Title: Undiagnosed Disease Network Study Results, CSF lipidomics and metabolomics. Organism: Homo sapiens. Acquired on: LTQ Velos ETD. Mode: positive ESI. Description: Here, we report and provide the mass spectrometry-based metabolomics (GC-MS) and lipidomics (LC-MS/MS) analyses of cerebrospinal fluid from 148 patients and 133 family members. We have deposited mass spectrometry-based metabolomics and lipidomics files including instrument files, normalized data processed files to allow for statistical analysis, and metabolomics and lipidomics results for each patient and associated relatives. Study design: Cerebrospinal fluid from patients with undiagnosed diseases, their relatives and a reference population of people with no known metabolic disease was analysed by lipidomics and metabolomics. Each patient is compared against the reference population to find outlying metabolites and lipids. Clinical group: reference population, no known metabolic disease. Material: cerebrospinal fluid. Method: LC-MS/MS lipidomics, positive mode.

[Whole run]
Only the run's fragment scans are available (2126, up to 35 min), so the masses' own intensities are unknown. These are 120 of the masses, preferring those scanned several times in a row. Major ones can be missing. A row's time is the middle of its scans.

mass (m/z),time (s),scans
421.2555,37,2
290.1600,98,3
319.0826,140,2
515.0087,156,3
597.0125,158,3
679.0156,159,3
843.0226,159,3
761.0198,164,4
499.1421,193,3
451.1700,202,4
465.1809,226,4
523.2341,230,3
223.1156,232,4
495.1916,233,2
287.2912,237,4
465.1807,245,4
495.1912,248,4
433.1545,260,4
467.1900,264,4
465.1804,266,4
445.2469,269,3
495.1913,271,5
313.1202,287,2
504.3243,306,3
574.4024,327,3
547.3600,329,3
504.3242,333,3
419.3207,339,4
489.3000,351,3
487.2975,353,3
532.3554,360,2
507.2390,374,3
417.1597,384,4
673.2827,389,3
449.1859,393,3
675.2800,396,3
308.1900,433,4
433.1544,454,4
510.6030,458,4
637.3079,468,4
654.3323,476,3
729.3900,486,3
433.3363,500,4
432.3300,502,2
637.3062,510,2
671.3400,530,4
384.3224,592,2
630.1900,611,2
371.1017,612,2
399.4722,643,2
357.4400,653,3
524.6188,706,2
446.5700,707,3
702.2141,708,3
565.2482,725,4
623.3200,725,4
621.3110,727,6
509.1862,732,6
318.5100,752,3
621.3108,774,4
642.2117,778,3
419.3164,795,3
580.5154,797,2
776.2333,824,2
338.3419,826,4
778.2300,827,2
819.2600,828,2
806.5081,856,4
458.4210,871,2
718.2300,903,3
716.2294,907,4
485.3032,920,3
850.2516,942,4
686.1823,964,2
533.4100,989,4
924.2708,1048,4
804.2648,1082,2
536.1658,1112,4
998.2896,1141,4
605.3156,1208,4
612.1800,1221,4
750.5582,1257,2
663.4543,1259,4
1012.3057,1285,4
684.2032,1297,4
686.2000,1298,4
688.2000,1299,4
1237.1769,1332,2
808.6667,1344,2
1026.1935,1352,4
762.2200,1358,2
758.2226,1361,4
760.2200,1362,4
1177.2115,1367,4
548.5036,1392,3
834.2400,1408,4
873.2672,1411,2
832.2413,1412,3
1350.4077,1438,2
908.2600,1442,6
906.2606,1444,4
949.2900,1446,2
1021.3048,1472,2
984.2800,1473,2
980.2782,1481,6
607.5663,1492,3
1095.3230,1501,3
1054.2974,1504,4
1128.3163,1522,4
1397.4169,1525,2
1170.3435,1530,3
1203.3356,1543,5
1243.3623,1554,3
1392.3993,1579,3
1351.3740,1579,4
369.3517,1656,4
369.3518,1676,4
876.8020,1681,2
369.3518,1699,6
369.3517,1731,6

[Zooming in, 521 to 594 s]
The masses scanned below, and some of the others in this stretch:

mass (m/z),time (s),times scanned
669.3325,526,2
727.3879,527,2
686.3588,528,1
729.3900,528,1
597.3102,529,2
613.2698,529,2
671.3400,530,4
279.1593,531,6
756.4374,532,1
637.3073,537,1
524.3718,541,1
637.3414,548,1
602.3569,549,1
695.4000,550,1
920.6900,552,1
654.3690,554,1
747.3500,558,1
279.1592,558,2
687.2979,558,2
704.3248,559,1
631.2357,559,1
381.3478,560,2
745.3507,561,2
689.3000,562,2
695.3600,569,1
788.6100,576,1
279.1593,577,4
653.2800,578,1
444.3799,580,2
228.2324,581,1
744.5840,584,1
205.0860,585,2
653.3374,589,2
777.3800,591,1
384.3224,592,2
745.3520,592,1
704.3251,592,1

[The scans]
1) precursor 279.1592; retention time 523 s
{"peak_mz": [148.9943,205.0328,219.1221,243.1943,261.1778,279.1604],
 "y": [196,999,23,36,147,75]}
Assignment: Best ion formula, uncertain: C16H23O4+. This scan alone may not settle the call. Much of the strong signal is not assigned to this ion.

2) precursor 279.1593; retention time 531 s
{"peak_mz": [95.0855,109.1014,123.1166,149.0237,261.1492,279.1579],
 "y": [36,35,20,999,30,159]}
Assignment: [M+H]+ of C16H22O4; a weak lead is Dibutyl phthalate, CCCCOC(=O)c1ccccc1C(=O)OCCCC or something close to it. Likely class: Benzene and substituted derivatives.
Peaks:
  m/z 149.0237 C8H5O3+
  m/z 279.1579 C16H23O4+ (precursor)

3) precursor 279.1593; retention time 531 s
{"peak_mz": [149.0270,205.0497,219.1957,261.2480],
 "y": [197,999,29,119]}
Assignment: Composition C16H23O4+; not identified further. This scan alone may not settle the call. Much of the strong signal is not assigned to this ion.

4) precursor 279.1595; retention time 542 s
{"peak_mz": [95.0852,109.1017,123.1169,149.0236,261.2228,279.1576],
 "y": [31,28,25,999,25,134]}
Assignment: [M+H]+ of C16H22O4; a weak lead is Dibutyl phthalate, CCCCOC(=O)c1ccccc1C(=O)OCCCC or something close to it. Likely class: Benzene and substituted derivatives.
Peaks:
  m/z 149.0236 C8H5O3+
  m/z 279.1576 C16H23O4+ (precursor)

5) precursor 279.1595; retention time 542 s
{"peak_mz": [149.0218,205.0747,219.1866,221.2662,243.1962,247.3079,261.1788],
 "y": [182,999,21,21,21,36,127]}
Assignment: Composition C16H23O4+; not identified further. This scan alone may not settle the call. Much of the strong signal is not assigned to this ion.

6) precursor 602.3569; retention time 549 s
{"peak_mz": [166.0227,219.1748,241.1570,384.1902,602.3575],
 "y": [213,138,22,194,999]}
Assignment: [M+Na]+ of C34H49N3O5, probably Cn1c(=O)n(Cc2cc(C(C)(C)C)c(O)c(C(C)(C)C)c2)c(=O)n(Cc2cc(C(C)(C)C)c(O)c(C(C)(C)C)c2)c1=O. Likely class: Benzene and substituted derivatives.
Peaks:
  m/z 166.0227 C4H5N3NaO3+
  m/z 219.1748 C15H23O+ (piece *Cc1cc(C(C)(C)C)c(O)c(C(C)(C)C)c1)
  m/z 241.1570 C15H22NaO+
  m/z 384.1902 C19H27N3NaO4+
  m/z 602.3575 C34H49N3NaO5+ (precursor)
Ranked candidates for C34H49N3O5 [M+Na]+:
  0.77 Cn1c(=O)n(Cc2cc(C(C)(C)C)c(O)c(C(C)(C)C)c2)c(=O)n(Cc2cc(C(C)(C)C)c(O)c(C(C)(C)C)c2)c1=O
  0.23 not listed

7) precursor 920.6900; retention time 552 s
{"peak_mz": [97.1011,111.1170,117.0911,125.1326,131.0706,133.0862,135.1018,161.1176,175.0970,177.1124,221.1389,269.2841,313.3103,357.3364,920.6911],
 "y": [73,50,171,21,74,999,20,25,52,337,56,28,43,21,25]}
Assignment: Likely formula C46H94O16 ([M+NH4]+, ion C46H98NO16+).
Peaks:
  m/z 97.1011 C7H13+
  m/z 111.1170 C8H15+
  m/z 117.0911 C6H13O2+
  m/z 131.0706 C6H11O3+
  m/z 133.0862 C6H13O3+
  m/z 175.0970 C8H15O4+
  m/z 177.1124 C8H17O4+
  m/z 221.1389 C10H21O5+
  m/z 313.3103 C20H41O2+
  m/z 920.6911 C46H98NO16+ (precursor)
Ranked candidates for C46H94O16 [M+NH4]+:
  0.45 CCCCCCCCCCCCCCCCOCCOCCOCCOCCOCCOCCOCCOCCOCCOCCOCCOCCOCCOCCOCCO
  0.55 not listed

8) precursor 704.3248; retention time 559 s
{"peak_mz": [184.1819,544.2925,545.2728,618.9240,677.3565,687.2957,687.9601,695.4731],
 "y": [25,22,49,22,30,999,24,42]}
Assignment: Formula candidates: C31H50N3O15+, score 0.39.

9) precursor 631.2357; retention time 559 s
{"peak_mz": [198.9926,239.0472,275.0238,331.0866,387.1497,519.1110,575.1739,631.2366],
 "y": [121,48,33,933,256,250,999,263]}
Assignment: Mass differences fit C4H8 to 575.1739. Formula candidates: C36H41O6P2+, score 0.10.

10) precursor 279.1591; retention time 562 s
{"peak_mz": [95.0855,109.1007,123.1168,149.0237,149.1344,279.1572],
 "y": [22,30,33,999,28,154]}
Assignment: [M+H]+ of C16H22O4; a weak lead is Dibutyl phthalate, CCCCOC(=O)c1ccccc1C(=O)OCCCC or something close to it. Likely class: Benzene and substituted derivatives.
Peaks:
  m/z 149.0237 C8H5O3+
  m/z 279.1572 C16H23O4+ (precursor)

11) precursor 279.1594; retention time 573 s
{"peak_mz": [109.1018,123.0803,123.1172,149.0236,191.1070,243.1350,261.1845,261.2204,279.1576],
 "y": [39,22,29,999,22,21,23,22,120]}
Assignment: [M+H]+ of C16H22O4; a weak lead is Dibutyl phthalate, CCCCOC(=O)c1ccccc1C(=O)OCCCC or something close to it. Likely class: Benzene and substituted derivatives.
Peaks:
  m/z 149.0236 C8H5O3+
  m/z 279.1576 C16H23O4+ (precursor)

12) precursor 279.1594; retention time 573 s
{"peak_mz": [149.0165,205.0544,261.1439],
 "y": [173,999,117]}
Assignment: Composition C16H23O4+; not identified further. This scan alone may not settle the call. Much of the strong signal is not assigned to this ion.

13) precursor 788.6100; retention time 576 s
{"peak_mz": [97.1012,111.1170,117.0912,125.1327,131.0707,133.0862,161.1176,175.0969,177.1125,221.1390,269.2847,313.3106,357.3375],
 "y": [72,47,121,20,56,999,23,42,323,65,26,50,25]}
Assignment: [M+NH4]+ of C40H82O13; a weak lead is CCCCCCCCCCCCCCCCOCCOCCOCCOCCOCCOCCOCCOCCOCCOCCOCCOCCO or something close to it. Likely class: Organooxygen compounds.
Peaks:
  m/z 97.1012 C7H13+
  m/z 111.1170 C8H15+
  m/z 117.0912 C6H13O2+
  m/z 131.0707 C6H11O3+
  m/z 133.0862 C6H13O3+
  m/z 175.0969 C8H15O4+
  m/z 177.1125 C8H17O4+
  m/z 221.1390 C10H21O5+
  m/z 313.3106 C20H41O2+

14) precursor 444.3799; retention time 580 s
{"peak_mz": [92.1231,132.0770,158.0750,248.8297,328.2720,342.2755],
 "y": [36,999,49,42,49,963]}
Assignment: Best ion formula, uncertain: C24H50N3O4+. This scan alone may not settle the call.
Peaks:
  m/z 132.0770 C4H10N3O2+
  m/z 342.2755 C18H36N3O3+

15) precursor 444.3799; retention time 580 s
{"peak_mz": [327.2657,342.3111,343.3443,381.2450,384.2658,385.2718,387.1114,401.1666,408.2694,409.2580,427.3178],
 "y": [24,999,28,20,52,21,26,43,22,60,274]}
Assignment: Best ion formula, uncertain: C24H50N3O4+. This scan alone may not settle the call.
Peaks:
  m/z 342.3111 C19H40N3O2+

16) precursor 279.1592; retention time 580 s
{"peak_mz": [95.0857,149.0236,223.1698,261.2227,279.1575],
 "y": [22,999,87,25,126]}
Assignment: [M+H]+ of C16H22O4; a weak lead is Dibutyl phthalate, CCCCOC(=O)c1ccccc1C(=O)OCCCC or something close to it. Likely class: Benzene and substituted derivatives.
Peaks:
  m/z 149.0236 C8H5O3+
  m/z 223.1698 C14H23O2+ (C2O2 lost)
  m/z 279.1575 C16H23O4+ (precursor)

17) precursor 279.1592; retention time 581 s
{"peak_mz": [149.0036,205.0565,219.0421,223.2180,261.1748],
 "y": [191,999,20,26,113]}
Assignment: Composition C16H23O4+; not identified further. This scan alone may not settle the call. Much of the strong signal is not assigned to this ion.

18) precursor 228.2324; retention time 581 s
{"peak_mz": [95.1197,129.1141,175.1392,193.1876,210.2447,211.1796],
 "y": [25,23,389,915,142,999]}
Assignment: Best ion formula, uncertain: C14H30NO+. This scan alone may not settle the call. Much of the strong signal is not assigned to this ion.

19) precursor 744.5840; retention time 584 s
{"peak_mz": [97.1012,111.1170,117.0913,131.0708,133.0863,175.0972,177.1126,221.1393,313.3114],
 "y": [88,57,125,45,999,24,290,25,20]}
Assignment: [M+NH4]+ of C38H78O12; a weak lead is CCCCCCCCCCCCCCCCOCCOCCOCCOCCOCCOCCOCCOCCOCCOCCOCCO or something close to it. Likely class: Organooxygen compounds.
Peaks:
  m/z 97.1012 C7H13+
  m/z 111.1170 C8H15+
  m/z 117.0913 C6H13O2+
  m/z 131.0708 C6H11O3+
  m/z 133.0863 C6H13O3+
  m/z 177.1126 C8H17O4+

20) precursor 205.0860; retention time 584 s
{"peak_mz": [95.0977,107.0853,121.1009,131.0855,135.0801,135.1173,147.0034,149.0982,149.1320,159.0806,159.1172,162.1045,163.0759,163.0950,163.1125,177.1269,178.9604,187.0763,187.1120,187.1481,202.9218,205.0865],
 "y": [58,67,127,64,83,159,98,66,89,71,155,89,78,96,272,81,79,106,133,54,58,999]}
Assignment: Best ion formula, uncertain: C12H13O3+. This scan alone may not settle the call.

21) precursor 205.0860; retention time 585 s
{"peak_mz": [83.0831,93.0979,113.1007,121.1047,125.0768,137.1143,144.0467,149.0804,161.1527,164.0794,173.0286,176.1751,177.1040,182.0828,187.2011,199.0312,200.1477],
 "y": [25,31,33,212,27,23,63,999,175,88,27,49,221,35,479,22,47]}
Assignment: Best ion formula, uncertain: C12H13O3+. This scan alone may not settle the call. Much of the strong signal is not assigned to this ion.

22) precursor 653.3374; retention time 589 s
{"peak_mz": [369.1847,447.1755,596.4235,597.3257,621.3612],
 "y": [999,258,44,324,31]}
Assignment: Formula candidates: C43H45N2O4+, score 0.20.

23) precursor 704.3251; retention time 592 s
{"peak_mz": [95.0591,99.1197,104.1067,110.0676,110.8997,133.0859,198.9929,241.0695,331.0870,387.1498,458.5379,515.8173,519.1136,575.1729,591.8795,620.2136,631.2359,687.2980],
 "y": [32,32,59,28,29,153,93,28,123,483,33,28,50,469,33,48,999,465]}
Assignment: Mass differences fit NH3 to 687.2980. Small ions: 104.1067 C5H14NO+. Formula candidates: C34H51NNaO13+, score 0.28.

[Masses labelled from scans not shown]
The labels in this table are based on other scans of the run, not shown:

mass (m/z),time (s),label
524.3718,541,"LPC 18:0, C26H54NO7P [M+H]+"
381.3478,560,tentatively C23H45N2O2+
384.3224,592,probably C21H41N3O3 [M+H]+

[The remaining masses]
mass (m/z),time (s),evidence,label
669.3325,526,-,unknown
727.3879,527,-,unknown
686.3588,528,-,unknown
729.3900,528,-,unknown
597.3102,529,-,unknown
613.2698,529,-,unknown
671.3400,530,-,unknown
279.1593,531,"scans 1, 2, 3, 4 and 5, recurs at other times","tentatively Dibutyl phthalate or an isomer, C16H22O4 [M+H]+, usually a lab contaminant (perhaps background, or a peak's tail)"
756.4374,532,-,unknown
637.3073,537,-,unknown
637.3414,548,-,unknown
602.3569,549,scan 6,"likely Cn1c(=O)n(Cc2cc(C(C)(C)C)c(O)c(C(C)(C)C)c2)c(=O)n(Cc2cc(C(C)(C)C)c(O)c(C(C)(C)C)c2)c1=O, C34H49N3O5 [M+Na]+, usually a lab contaminant"
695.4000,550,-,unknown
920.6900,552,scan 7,probably C46H94O16 [M+NH4]+
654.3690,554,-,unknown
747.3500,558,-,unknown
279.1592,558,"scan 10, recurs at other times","tentatively Dibutyl phthalate or an isomer, C16H22O4 [M+H]+, usually a lab contaminant (perhaps background, or a peak's tail)"
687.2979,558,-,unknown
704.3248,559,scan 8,unknown
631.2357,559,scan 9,unknown
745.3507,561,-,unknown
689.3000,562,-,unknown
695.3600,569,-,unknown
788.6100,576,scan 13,"tentatively CCCCCCCCCCCCCCCCOCCOCCOCCOCCOCCOCCOCCOCCOCCOCCOCCOCCO or an isomer, C40H82O13 [M+NH4]+, usually a lab contaminant"
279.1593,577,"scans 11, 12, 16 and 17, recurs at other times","tentatively Dibutyl phthalate or an isomer, C16H22O4 [M+H]+, usually a lab contaminant (perhaps background, or a peak's tail)"
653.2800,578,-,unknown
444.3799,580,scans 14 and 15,tentatively C24H50N3O4+
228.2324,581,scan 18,tentatively C14H30NO+ (the spectrum may be mixed)
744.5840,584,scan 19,"tentatively CCCCCCCCCCCCCCCCOCCOCCOCCOCCOCCOCCOCCOCCOCCOCCOCCO or an isomer, C38H78O12 [M+NH4]+, usually a lab contaminant"
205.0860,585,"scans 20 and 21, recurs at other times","tentatively C12H13O3+ (perhaps background, or a peak's tail)"
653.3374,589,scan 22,unknown
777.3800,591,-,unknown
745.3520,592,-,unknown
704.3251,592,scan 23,unknown